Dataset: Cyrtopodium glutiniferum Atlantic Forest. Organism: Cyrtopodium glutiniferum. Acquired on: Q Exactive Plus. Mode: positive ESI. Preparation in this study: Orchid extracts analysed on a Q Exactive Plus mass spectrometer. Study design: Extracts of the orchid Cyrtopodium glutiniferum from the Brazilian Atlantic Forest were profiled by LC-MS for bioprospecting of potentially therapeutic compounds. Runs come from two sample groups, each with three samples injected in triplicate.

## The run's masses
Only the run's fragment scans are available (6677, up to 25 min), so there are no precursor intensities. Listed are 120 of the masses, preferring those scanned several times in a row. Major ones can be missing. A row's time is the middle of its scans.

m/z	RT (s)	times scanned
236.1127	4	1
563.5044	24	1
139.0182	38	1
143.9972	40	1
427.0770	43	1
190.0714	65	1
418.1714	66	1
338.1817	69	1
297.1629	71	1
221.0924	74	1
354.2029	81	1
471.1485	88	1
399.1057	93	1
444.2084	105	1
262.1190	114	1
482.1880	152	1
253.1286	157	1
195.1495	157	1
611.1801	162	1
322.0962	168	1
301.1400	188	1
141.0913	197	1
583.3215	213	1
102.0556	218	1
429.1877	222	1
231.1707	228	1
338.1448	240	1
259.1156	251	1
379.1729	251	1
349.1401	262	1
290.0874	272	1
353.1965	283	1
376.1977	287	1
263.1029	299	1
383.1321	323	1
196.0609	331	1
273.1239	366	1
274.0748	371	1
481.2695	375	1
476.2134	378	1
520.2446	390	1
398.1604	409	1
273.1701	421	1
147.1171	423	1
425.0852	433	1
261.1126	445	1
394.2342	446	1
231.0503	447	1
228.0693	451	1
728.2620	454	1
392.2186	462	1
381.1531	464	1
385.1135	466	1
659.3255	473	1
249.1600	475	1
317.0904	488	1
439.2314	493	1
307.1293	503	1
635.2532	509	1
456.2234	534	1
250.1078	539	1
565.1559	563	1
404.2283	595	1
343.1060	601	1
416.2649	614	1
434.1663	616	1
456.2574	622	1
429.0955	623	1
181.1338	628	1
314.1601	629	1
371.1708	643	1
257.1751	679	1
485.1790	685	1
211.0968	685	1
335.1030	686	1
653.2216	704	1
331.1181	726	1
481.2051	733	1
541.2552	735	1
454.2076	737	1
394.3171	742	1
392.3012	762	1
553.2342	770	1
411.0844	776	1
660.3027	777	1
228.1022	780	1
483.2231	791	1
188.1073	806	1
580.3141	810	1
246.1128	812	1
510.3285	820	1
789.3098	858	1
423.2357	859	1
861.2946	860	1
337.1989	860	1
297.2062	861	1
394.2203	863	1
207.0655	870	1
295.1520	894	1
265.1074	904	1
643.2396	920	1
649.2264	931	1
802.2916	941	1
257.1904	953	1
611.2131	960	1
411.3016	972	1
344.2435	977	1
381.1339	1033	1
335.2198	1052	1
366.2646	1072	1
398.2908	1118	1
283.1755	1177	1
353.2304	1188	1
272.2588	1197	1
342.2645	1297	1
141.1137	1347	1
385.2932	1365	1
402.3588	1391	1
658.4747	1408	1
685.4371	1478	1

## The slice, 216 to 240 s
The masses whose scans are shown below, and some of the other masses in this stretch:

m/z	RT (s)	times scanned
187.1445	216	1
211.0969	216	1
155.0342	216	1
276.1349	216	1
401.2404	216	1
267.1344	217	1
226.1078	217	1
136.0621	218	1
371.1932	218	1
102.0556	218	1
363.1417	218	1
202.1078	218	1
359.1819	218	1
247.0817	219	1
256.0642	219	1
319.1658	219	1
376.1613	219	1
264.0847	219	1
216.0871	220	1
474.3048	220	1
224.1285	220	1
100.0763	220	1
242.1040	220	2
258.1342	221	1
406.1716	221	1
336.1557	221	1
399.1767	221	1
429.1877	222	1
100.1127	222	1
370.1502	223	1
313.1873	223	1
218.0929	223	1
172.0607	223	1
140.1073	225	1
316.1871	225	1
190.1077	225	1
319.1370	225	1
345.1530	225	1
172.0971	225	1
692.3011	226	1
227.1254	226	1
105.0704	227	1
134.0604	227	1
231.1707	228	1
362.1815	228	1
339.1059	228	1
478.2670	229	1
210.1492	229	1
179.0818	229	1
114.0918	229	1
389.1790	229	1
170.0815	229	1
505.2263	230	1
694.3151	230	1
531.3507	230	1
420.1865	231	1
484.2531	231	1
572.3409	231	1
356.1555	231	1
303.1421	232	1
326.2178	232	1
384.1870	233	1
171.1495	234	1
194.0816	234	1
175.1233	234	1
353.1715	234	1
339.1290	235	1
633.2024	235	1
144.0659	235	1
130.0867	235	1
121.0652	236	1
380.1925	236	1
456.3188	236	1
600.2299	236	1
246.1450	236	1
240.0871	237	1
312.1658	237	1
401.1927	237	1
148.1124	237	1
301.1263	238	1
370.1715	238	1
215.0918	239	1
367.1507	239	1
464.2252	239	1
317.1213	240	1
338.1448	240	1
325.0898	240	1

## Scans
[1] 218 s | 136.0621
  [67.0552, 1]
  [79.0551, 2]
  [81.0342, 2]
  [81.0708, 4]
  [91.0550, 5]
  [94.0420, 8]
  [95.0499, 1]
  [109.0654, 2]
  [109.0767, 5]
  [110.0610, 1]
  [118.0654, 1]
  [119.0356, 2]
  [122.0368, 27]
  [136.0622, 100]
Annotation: The ion is C5H6N5+.

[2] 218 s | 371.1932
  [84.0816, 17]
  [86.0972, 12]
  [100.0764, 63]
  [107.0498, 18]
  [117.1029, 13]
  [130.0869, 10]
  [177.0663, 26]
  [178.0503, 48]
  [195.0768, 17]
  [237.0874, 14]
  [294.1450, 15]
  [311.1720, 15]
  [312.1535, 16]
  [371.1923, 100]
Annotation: Mass differences fit C2H4O2 to 311.1720. Tentative formulas, best first: C16H27N4O6+, score 0.63. The first would be C16H26N4O6 as [M+H]+. Under C16H27N4O6+: peaks explained: 237.0874 C11H13N2O4+, 195.0768 C9H11N2O3+, 178.0503 C9H8NO3+, 177.0663 C9H9N2O2+, 130.0869 C6H12NO2+, 117.1029 C5H13N2O+, 107.0498 C7H7O+, 100.0764 C5H10NO+, 86.0972 C5H12N+, 84.0816 C5H10N+. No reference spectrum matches.

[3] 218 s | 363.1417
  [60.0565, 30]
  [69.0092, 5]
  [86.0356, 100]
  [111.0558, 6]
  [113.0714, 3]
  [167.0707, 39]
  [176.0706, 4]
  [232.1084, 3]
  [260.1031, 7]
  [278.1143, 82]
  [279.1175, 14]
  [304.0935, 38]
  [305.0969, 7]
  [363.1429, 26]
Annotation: By mass alone: 111.0558 C5H7N2O+. Tentative formulas, best first: C15H19N6O5+, score 0.32. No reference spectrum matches.

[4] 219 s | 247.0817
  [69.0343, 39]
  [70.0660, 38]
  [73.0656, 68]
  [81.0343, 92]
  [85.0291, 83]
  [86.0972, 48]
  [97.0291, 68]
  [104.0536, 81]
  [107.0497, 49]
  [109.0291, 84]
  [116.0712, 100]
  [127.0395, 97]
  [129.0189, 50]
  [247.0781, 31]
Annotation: Mass differences fit C6H10O5 to 85.0291. By mass alone: 129.0189 C5H5O4+, 127.0395 C6H7O3+, 116.0712 C5H10NO2+, 109.0291 C6H5O2+, 107.0497 C7H7O+, 97.0291 C5H5O2+, 85.0291 C4H5O2+, 81.0343 C5H5O+, 73.0656 C4H9O+, 69.0343 C4H5O+. No formula scored well. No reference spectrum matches.

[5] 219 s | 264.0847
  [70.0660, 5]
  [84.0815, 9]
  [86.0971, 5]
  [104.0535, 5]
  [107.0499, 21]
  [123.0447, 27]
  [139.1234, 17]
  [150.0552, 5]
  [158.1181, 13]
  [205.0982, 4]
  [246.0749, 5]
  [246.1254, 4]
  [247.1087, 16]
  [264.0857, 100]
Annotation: Tentative composition C11H15NNaO5+. Confidence 0.66.
Assigned peaks:
- 70.0660 C4H8N+
- 84.0815 C5H10N+
- 86.0971 C5H12N+
- 107.0499 C7H7O+
- 123.0447 C7H7O2+
- 150.0552 C8H8NO2+
- 246.0749 C11H13NNaO4+ (H2O lost)
- 264.0857 C11H15NNaO5+ precursor

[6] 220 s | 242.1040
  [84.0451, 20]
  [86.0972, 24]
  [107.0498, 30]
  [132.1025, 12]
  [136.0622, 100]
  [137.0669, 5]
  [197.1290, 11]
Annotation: Ion C12H12N5O+, likely [M+H]+ of C12H11N5O; structure open. Confidence 0.95. Likely class: Imidazopyrimidines.
Assigned peaks:
- 84.0451 C4H6NO+
- 107.0498 C7H7O+
- 136.0622 C5H6N5+

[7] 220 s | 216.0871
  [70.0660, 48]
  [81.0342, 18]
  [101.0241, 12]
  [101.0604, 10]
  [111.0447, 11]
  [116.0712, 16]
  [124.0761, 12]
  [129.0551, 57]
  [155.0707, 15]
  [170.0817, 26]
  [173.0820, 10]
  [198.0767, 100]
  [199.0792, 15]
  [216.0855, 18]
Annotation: [M+H]+ of C9H13NO5; probably Succinyl-L-proline, O=C(O)CCC(=O)N1CCCC1C(=O)O or a near isomer. Confidence 0.76.
Structure candidates for C9H13NO5 [M+H]+, most likely first:
- Succinyl-L-proline, O=C(O)CCC(=O)N1CCCC1C(=O)O 33%
- something else 67%
Assigned peaks:
- 70.0660 C4H8N+
- 81.0342 C5H5O+
- 101.0241 C4H5O3+
- 101.0604 C5H9O2+
- 111.0447 C6H7O2+
- 116.0712 C5H10NO2+
- 124.0761 C7H10NO+ (C2H4O4 lost)
- 129.0551 C6H9O3+ (C3H5NO2 lost)
- 155.0707 C8H11O3+ (CH3NO2 lost)
- 170.0817 C8H12NO3+ (CH2O2 lost)
- 173.0820 C8H13O4+ (HNCO lost)
- 198.0767 C9H12NO4+ (H2O lost)
- 216.0855 C9H14NO5+ precursor

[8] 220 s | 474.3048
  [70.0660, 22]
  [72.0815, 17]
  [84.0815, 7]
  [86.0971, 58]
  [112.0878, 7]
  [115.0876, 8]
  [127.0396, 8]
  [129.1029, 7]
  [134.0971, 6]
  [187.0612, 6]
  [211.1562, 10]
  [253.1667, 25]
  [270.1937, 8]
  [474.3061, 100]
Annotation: By mass alone: 134.0971 C9H12N+, 129.1029 C6H13N2O+, 127.0396 C6H7O3+, 115.0876 C5H11N2O+, 112.0878 C5H10N3+, 86.0971 C5H12N+, 84.0815 C5H10N+, 72.0815 C4H10N+, 70.0660 C4H8N+. Often a marker: 86.0971 (leucine or isoleucine immonium), 70.0660 (proline immonium); isomers are possible. No formula scored well. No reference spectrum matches.

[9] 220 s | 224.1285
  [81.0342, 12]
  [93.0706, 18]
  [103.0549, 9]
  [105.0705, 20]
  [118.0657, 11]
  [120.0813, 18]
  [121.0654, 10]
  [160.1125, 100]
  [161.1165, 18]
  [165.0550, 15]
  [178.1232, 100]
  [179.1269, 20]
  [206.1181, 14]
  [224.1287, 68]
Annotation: The ion is C12H18NO3+. Confidence 1.00. Likely class: Carboxylic acids and derivatives.
Assigned peaks:
- 81.0342 C5H5O+
- 93.0706 C7H9+
- 103.0549 C8H7+
- 105.0705 C8H9+
- 118.0657 C8H8N+
- 120.0813 C8H10N+
- 121.0654 C8H9O+
- 160.1125 C11H14N+ (CH2O2 + H2O lost)
- 165.0550 C9H9O3+ (C3H9N lost)
- 178.1232 C11H16NO+ (CH2O2 lost)
- 206.1181 C12H16NO2+ (H2O lost)
- 224.1287 C12H18NO3+ precursor

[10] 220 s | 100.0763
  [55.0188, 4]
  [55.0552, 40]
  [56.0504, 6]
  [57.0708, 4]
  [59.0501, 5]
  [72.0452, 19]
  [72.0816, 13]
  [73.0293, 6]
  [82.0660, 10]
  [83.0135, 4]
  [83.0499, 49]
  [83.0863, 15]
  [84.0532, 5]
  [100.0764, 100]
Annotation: Ion C5H10NO+, likely [M+H]+ of C5H9NO; structure open. Confidence 0.72.
Assigned peaks:
- 55.0188 C3H3O+ (C2H7N lost)
- 55.0552 C4H7+ (CH3NO lost)
- 56.0504 C3H6N+ (C2H4O lost)
- 57.0708 C4H9+ (HNCO lost)
- 59.0501 C3H7O+ (C2H3N lost)
- 72.0452 C3H6NO+ (C2H4 lost)
- 72.0816 C4H10N+ (CO lost)
- 82.0660 C5H8N+ (H2O lost)
- 83.0499 C5H7O+ (NH3 lost)
- 100.0764 C5H10NO+ precursor

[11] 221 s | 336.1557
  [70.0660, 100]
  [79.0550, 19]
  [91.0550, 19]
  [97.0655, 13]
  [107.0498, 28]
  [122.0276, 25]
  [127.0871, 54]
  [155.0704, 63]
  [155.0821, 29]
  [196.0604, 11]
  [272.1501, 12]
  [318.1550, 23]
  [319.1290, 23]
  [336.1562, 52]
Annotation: Ion C16H22N3O5+, likely [M+H]+ of C16H21N3O5; structure open. Confidence 0.85.
Structure candidates for C16H21N3O5 [M+H]+, most likely first:
- Gly-Pro-Tyr, NCC(=O)N1CCCC1C(=O)NC(Cc1ccc(O)cc1)C(=O)O 14%
- something else 86%
Assigned peaks:
- 70.0660 C4H8N+
- 79.0550 C6H7+
- 91.0550 C7H7+
- 97.0655 C6H9O+
- 107.0498 C7H7O+
- 127.0871 C6H11N2O+
- 155.0704 C8H11O3+
- 155.0821 C7H11N2O2+
- 336.1562 C16H22N3O5+ precursor

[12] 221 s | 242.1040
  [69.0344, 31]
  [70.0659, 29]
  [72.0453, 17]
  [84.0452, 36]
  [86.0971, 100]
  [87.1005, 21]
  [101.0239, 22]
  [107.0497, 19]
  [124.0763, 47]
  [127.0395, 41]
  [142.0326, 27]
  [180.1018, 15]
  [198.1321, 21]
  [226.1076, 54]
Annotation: The ion is C12H12N5O+. A better scan would help confirm this.

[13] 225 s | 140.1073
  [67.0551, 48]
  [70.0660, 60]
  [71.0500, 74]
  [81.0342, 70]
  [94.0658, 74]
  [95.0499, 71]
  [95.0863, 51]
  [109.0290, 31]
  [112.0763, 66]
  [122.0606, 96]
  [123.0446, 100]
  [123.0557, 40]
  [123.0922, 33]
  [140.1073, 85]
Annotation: The ion is C8H14NO+. Confidence 0.99.
Assigned peaks:
- 67.0551 C5H7+ (C3H7NO lost)
- 70.0660 C4H8N+ (C4H6O lost)
- 71.0500 C4H7O+ (C4H7N lost)
- 81.0342 C5H5O+ (C3H9N lost)
- 94.0658 C6H8N+ (C2H6O lost)
- 95.0499 C6H7O+ (C2H7N lost)
- 95.0863 C7H11+ (CH3NO lost)
- 112.0763 C6H10NO+ (C2H4 lost)
- 140.1073 C8H14NO+ precursor

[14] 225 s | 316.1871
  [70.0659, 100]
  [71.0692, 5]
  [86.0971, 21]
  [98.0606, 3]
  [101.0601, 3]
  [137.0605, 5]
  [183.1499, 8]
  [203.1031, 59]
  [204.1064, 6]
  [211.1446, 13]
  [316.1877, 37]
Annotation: Tentatively Leu-Pro-Ser, CC(C)CC(N)C(=O)N1CCCC1C(=O)NC(CO)C(=O)O or a related isomer (C14H25N3O5, [M+H]+). Confidence 0.51. Likely class: Polypeptides.
Assigned peaks:
- 70.0659 C4H8N+
- 86.0971 C5H12N+
- 137.0605 C8H9O2+
- 183.1499 C10H19N2O+
- 203.1031 C8H15N2O4+
- 211.1446 C11H19N2O2+
- 316.1877 C14H26N3O5+ precursor

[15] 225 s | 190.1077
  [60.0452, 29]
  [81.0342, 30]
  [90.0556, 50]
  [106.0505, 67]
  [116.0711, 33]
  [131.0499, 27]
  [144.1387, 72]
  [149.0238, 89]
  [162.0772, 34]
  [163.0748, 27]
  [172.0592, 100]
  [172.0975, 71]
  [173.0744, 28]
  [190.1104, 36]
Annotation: The ion is C8H16NO4+. Confidence 1.00.
Assigned peaks:
- 60.0452 C2H6NO+
- 81.0342 C5H5O+
- 90.0556 C3H8NO2+
- 106.0505 C3H8NO3+ (C5H8O lost)
- 116.0711 C5H10NO2+ (C3H6O2 lost)
- 162.0772 C6H12NO4+ (C2H4 lost)
- 172.0975 C8H14NO3+ (H2O lost)
- 190.1104 C8H16NO4+ precursor

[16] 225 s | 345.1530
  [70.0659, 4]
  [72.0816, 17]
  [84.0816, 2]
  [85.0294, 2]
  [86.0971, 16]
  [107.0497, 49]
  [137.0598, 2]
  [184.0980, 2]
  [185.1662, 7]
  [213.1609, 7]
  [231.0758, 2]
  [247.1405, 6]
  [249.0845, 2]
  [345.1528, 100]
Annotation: By mass alone: 107.0497 C7H7O+, 86.0971 C5H12N+, 72.0816 C4H10N+, 70.0659 C4H8N+. Often a marker: 86.0971 (leucine or isoleucine immonium); isomers are possible. No formula scored well. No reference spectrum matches.

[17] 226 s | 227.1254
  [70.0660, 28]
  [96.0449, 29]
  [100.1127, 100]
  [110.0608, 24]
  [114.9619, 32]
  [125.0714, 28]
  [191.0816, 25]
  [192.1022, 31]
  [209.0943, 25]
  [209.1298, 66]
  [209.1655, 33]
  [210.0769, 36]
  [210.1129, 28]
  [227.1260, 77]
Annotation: No formula scored well. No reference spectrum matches.

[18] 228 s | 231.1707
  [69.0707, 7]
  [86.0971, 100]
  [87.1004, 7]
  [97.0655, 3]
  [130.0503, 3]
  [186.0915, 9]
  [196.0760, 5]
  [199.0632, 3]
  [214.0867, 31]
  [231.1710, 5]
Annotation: Tentatively H-Ile-Val-OH, CCC(C)C(N)C(=O)NC(C(=O)O)C(C)C or a related isomer (C11H22N2O3, [M+H]+). Confidence 0.54. Likely class: Carboxylic acids and derivatives.
Structure candidates for C11H22N2O3 [M+H]+, most likely first:
- H-Ile-Val-OH, CCC(C)C(N)C(=O)NC(C(=O)O)C(C)C 27%
- Leucylvaline, CC(C)CC(N)C(=O)NC(C(=O)O)C(C)C 6%
- something else 67%
Assigned peaks:
- 69.0707 C5H9+
- 86.0971 C5H12N+
- 231.1710 C11H23N2O3+ precursor

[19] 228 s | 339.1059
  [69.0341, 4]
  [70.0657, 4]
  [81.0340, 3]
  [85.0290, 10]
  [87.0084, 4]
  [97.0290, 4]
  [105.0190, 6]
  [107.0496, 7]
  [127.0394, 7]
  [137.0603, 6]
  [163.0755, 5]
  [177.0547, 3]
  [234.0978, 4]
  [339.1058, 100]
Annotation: By mass alone: 127.0394 C6H7O3+, 107.0496 C7H7O+, 105.0190 C3H5O4+, 97.0290 C5H5O2+, 87.0084 C3H3O3+, 85.0290 C4H5O2+, 81.0340 C5H5O+, 70.0657 C4H8N+, 69.0341 C4H5O+. Often a marker: 70.0657 (proline immonium); isomers are possible. No formula scored well. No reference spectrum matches.

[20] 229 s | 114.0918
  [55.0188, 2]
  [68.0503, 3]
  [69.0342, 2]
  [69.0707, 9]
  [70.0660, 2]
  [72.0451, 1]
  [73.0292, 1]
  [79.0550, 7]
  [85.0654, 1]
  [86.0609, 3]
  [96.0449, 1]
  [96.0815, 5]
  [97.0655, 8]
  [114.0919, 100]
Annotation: The ion is C6H12NO+. Confidence 1.00.
Assigned peaks:
- 55.0188 C3H3O+ (C3H9N lost)
- 68.0503 C4H6N+ (C2H6O lost)
- 69.0342 C4H5O+ (C2H7N lost)
- 69.0707 C5H9+ (CH3NO lost)
- 70.0660 C4H8N+ (C2H4O lost)
- 72.0451 C3H6NO+ (C3H6 lost)
- 79.0550 C6H7+ (H2O + NH3 lost)
- 85.0654 C5H9O+ (CH3N lost)
- 86.0609 C4H8NO+ (C2H4 lost)
- 96.0815 C6H10N+ (H2O lost)
- 97.0655 C6H9O+ (NH3 lost)
- 114.0919 C6H12NO+ precursor

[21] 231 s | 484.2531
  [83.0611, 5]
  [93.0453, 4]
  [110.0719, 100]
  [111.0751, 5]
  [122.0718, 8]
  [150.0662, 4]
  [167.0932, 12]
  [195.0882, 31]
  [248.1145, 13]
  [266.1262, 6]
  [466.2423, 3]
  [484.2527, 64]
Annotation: Tentative composition C20H34N7O7+. Confidence 0.51.
Assigned peaks:
- 83.0611 C4H7N2+
- 110.0719 C5H8N3+
- 122.0718 C6H8N3+
- 150.0662 C7H8N3O+
- 248.1145 C10H18NO6+
- 266.1262 C11H16N5O3+
- 484.2527 C20H34N7O7+ precursor

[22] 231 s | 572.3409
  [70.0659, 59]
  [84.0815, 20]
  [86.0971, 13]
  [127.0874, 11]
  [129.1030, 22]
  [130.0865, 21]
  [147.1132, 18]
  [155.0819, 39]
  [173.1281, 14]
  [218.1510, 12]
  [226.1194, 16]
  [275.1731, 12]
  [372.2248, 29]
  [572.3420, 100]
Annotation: Tentative composition C25H46N7O8+. Confidence 0.51.
Assigned peaks:
- 70.0659 C4H8N+
- 84.0815 C5H10N+
- 86.0971 C5H12N+
- 127.0874 C6H11N2O+
- 129.1030 C6H13N2O+
- 130.0865 C6H12NO2+
- 147.1132 C6H15N2O2+
- 155.0819 C7H11N2O2+
- 218.1510 C9H20N3O3+
- 226.1194 C10H16N3O3+
- 275.1731 C11H23N4O4+
- 572.3420 C25H46N7O8+ precursor

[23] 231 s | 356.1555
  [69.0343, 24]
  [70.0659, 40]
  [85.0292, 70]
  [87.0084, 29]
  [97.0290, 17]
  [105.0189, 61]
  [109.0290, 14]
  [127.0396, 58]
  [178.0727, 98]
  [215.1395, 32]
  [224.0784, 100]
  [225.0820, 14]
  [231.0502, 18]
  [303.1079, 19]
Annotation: Tentative composition C13H26NO10+. Another ion of the same compound would help confirm this. Confidence 0.69.
Assigned peaks:
- 69.0343 C4H5O+
- 85.0292 C4H5O2+
- 87.0084 C3H3O3+
- 97.0290 C5H5O2+
- 105.0189 C3H5O4+
- 109.0290 C6H5O2+
- 127.0396 C6H7O3+
- 178.0727 C6H12NO5+
- 224.0784 C7H14NO7+

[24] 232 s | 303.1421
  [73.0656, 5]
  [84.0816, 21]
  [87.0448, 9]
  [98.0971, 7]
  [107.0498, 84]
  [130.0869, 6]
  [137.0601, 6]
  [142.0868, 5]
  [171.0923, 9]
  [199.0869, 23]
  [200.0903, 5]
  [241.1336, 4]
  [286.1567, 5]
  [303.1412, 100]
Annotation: By mass alone: 142.0868 C7H12NO2+, 130.0869 C6H12NO2+, 107.0498 C7H7O+, 98.0971 C6H12N+, 87.0448 C4H7O2+, 84.0816 C5H10N+, 73.0656 C4H9O+. Often a marker: 84.0816 (lysine or pipecolate immonium); isomers are possible. No formula scored well. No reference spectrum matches.

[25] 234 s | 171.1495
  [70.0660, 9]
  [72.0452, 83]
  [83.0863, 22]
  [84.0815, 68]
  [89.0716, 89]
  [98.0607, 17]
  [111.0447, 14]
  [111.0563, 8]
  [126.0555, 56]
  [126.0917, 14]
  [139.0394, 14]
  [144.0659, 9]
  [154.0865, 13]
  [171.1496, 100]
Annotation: Ion C9H19N2O+, likely [M+H]+ of C9H18N2O; structure open. Confidence 0.92.
Structure candidates for C9H18N2O [M+H]+, most likely first:
- 3-Cyclohexyl-1,1-dimethylurea, CN(C)C(=O)NC1CCCCC1 19%
- something else 81%
Assigned peaks:
- 70.0660 C4H8N+
- 72.0452 C3H6NO+ (C6H13N lost)
- 83.0863 C6H11+ (C3H8N2O lost)
- 84.0815 C5H10N+ (C4H9NO lost)
- 89.0716 C3H9N2O+ (C6H10 lost)
- 98.0607 C5H8NO+ (C4H11N lost)
- 126.0917 C7H12NO+ (C2H7N lost)
- 171.1496 C9H19N2O+ precursor

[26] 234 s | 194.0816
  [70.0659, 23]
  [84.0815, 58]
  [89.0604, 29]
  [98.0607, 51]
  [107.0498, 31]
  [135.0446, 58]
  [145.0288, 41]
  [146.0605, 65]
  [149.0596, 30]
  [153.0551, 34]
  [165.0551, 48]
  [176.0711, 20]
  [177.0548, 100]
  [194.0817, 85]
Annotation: The ion is C10H12NO3+. Confidence 0.98.
Assigned peaks:
- 70.0659 C4H8N+
- 89.0604 C4H9O2+
- 98.0607 C5H8NO+ (C5H4O2 lost)
- 107.0498 C7H7O+ (C3H5NO2 lost)
- 135.0446 C8H7O2+ (C2H5NO lost)
- 145.0288 C9H5O2+
- 146.0605 C9H8NO+ (CH4O2 lost)
- 149.0596 C9H9O2+ (CH3NO lost)
- 153.0551 C8H9O3+ (C2H3N lost)
- 165.0551 C9H9O3+ (CH3N lost)
- 176.0711 C10H10NO2+ (H2O lost)
- 177.0548 C10H9O3+ (NH3 lost)
- 194.0817 C10H12NO3+ precursor

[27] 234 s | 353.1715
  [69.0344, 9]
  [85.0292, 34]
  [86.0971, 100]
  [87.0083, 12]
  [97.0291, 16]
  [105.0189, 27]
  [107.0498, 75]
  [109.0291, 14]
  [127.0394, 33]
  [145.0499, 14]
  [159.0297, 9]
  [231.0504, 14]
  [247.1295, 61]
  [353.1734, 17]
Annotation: Tentative formulas, best first: C17H25N2O6+, score 0.60. The first would be C17H24N2O6 as [M+H]+. Under C17H25N2O6+: fragments: 247.1295 C10H19N2O5+, 159.0297 C6H7O5+, 145.0499 C6H9O4+, 127.0394 C6H7O3+, 109.0291 C6H5O2+, 107.0498 C7H7O+, 105.0189 C3H5O4+, 97.0291 C5H5O2+, 87.0083 C3H3O3+, 86.0971 C5H12N+, 85.0292 C4H5O2+, 69.0344 C4H5O+. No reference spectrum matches.

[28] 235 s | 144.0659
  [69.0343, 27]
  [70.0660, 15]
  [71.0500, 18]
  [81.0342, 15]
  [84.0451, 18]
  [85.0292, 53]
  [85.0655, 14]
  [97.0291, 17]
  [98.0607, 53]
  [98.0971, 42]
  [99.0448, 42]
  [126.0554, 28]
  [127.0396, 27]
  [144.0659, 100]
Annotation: The ion is C6H10NO3+. Confidence 0.99.
Assigned peaks:
- 69.0343 C4H5O+ (C2H5NO2 lost)
- 70.0660 C4H8N+ (C2H2O3 lost)
- 71.0500 C4H7O+ (C2H3NO2 lost)
- 81.0342 C5H5O+ (CH5NO2 lost)
- 84.0451 C4H6NO+ (C2H4O2 lost)
- 85.0292 C4H5O2+ (C2H5NO lost)
- 85.0655 C5H9O+ (CHNO2 lost)
- 97.0291 C5H5O2+ (CH5NO lost)
- 98.0607 C5H8NO+ (CH2O2 lost)
- 99.0448 C5H7O2+ (CH3NO lost)
- 126.0554 C6H8NO2+ (H2O lost)
- 127.0396 C6H7O3+ (NH3 lost)
- 144.0659 C6H10NO3+ precursor

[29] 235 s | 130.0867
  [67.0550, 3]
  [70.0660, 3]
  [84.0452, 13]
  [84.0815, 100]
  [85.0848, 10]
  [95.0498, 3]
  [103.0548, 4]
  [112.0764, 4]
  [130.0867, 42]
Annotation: The ion is C6H12NO2+. Confidence 1.00.
Assigned peaks:
- 84.0452 C4H6NO+ (C2H6O lost)
- 84.0815 C5H10N+ (CH2O2 lost)
- 130.0867 C6H12NO2+ precursor

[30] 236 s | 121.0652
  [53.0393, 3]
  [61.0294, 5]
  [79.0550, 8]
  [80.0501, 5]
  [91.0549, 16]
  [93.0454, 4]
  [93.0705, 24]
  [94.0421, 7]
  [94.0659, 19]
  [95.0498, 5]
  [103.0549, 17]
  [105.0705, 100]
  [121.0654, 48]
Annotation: The ion is C8H9O+.

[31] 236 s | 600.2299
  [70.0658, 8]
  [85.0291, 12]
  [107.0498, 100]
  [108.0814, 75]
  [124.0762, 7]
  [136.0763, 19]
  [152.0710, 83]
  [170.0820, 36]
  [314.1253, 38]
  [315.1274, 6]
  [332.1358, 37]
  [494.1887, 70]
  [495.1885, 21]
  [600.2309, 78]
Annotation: Tentative composition C27H38NO14+. Confidence 0.76.
Assigned peaks:
- 70.0658 C4H8N+
- 85.0291 C4H5O2+
- 107.0498 C7H7O+
- 108.0814 C7H10N+
- 124.0762 C7H10NO+
- 136.0763 C8H10NO+
- 152.0710 C8H10NO2+
- 170.0820 C8H12NO3+
- 314.1253 C14H20NO7+
- 332.1358 C14H22NO8+
- 494.1887 C20H32NO13+
- 495.1885 C24H31O11+
- 600.2309 C27H38NO14+ precursor

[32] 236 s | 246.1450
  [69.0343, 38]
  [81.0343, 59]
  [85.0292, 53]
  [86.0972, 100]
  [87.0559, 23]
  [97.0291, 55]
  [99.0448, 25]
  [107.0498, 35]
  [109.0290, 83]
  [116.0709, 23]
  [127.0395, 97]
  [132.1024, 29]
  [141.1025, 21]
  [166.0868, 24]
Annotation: By mass alone: 132.1024 C6H14NO2+, 127.0395 C6H7O3+, 116.0709 C5H10NO2+, 99.0448 C5H7O2+, 97.0291 C5H5O2+, 87.0559 C3H7N2O+, 86.0972 C5H12N+, 85.0292 C4H5O2+, 81.0343 C5H5O+, 69.0343 C4H5O+. Often a marker: 86.0972 (leucine or isoleucine immonium); isomers are possible. No formula scored well. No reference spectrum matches.

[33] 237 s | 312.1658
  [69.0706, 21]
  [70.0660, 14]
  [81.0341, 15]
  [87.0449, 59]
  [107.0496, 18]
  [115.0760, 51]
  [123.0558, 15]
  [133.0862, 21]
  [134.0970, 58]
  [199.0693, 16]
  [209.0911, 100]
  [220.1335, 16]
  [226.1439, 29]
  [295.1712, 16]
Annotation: Tentative composition C12H26NO8+. A better scan would help confirm this. Confidence 0.88.
Assigned peaks:
- 69.0706 C5H9+
- 81.0341 C5H5O+
- 87.0449 C4H7O2+
- 107.0496 C7H7O+
- 115.0760 C6H11O2+
- 133.0862 C6H13O3+

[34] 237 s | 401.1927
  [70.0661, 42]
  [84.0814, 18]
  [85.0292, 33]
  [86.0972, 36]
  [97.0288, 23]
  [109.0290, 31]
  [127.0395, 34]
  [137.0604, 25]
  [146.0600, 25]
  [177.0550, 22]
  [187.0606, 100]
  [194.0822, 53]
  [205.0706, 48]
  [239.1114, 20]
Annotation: By mass alone: 137.0604 C8H9O2+, 127.0395 C6H7O3+, 109.0290 C6H5O2+, 97.0288 C5H5O2+, 86.0972 C5H12N+, 85.0292 C4H5O2+, 84.0814 C5H10N+. Often a marker: 86.0972 (leucine or isoleucine immonium), 84.0814 (lysine or pipecolate immonium); isomers are possible. No formula scored well. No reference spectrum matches.

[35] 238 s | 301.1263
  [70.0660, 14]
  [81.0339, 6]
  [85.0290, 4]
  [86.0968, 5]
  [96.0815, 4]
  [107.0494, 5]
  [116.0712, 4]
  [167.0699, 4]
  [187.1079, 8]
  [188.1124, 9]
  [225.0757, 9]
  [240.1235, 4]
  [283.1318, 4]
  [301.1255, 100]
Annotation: By mass alone: 116.0712 C5H10NO2+, 107.0494 C7H7O+, 96.0815 C6H10N+, 86.0968 C5H12N+, 85.0290 C4H5O2+, 81.0339 C5H5O+, 70.0660 C4H8N+. Often a marker: 86.0968 (leucine or isoleucine immonium), 70.0660 (proline immonium); isomers are possible. No formula scored well. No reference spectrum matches.

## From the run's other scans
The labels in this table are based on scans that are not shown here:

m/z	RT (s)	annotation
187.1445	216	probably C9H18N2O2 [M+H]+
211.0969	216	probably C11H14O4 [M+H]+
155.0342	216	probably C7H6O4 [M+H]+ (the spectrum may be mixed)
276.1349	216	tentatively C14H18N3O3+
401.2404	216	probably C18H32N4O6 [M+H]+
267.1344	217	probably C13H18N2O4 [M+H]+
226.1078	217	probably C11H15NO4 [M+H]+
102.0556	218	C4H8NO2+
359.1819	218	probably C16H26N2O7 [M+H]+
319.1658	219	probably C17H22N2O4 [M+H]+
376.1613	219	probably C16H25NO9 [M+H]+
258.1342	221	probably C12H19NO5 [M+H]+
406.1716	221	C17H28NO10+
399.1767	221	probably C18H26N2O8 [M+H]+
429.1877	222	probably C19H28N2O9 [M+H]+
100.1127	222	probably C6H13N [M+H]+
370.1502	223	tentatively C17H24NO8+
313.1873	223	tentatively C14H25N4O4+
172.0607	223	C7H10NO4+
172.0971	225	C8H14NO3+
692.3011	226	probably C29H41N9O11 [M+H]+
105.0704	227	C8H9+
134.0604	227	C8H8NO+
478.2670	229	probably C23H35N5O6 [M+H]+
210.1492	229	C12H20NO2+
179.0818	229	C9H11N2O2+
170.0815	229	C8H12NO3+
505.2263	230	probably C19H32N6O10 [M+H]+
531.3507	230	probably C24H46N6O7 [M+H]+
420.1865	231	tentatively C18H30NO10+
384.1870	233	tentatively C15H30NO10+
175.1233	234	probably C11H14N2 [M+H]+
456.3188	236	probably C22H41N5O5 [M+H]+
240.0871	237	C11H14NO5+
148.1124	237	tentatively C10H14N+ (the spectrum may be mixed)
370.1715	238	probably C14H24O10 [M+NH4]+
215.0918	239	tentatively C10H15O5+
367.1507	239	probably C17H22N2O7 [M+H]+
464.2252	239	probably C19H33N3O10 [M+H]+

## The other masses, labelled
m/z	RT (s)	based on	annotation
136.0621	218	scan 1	probably C5H6N5+
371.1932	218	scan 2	no label
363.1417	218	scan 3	no label
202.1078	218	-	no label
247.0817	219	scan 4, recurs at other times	no label (perhaps background, or a peak's tail)
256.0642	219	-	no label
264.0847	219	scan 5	tentatively C11H15NNaO5+
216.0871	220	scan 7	likely Succinyl-L-proline or an isomer, C9H13NO5 [M+H]+
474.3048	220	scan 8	no label
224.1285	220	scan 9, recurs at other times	C12H18NO3+ (perhaps background, or a peak's tail)
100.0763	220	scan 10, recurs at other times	probably C5H9NO [M+H]+ (perhaps background, or a peak's tail)
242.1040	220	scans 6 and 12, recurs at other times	probably C12H11N5O [M+H]+ (perhaps background, or a peak's tail)
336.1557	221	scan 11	probably C16H21N3O5 [M+H]+
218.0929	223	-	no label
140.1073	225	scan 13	C8H14NO+
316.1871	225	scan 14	tentatively Leu-Pro-Ser or an isomer, C14H25N3O5 [M+H]+
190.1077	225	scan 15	C8H16NO4+
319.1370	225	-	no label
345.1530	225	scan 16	no label
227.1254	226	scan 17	no label
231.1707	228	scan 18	tentatively H-Ile-Val-OH or an isomer, C11H22N2O3 [M+H]+
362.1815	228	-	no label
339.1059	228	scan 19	no label
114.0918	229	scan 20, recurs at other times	C6H12NO+ (perhaps background, or a peak's tail)
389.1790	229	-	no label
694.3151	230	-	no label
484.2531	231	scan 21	tentatively C20H34N7O7+
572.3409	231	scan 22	tentatively C25H46N7O8+
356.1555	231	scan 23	tentatively C13H26NO10+
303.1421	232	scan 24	no label
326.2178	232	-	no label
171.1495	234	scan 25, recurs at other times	probably C9H18N2O [M+H]+ (perhaps background, or a peak's tail)
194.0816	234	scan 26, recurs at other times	C10H12NO3+ (perhaps background, or a peak's tail)
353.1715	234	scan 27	no label
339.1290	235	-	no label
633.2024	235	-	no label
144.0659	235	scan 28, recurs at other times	C6H10NO3+ (perhaps background, or a peak's tail)
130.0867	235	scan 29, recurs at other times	C6H12NO2+ (perhaps background, or a peak's tail)
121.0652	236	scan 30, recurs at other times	probably C8H9O+ (perhaps background, or a peak's tail)
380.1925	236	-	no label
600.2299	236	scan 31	tentatively C27H38NO14+
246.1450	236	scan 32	no label
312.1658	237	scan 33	tentatively C12H26NO8+
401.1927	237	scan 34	no label
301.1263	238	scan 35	no label
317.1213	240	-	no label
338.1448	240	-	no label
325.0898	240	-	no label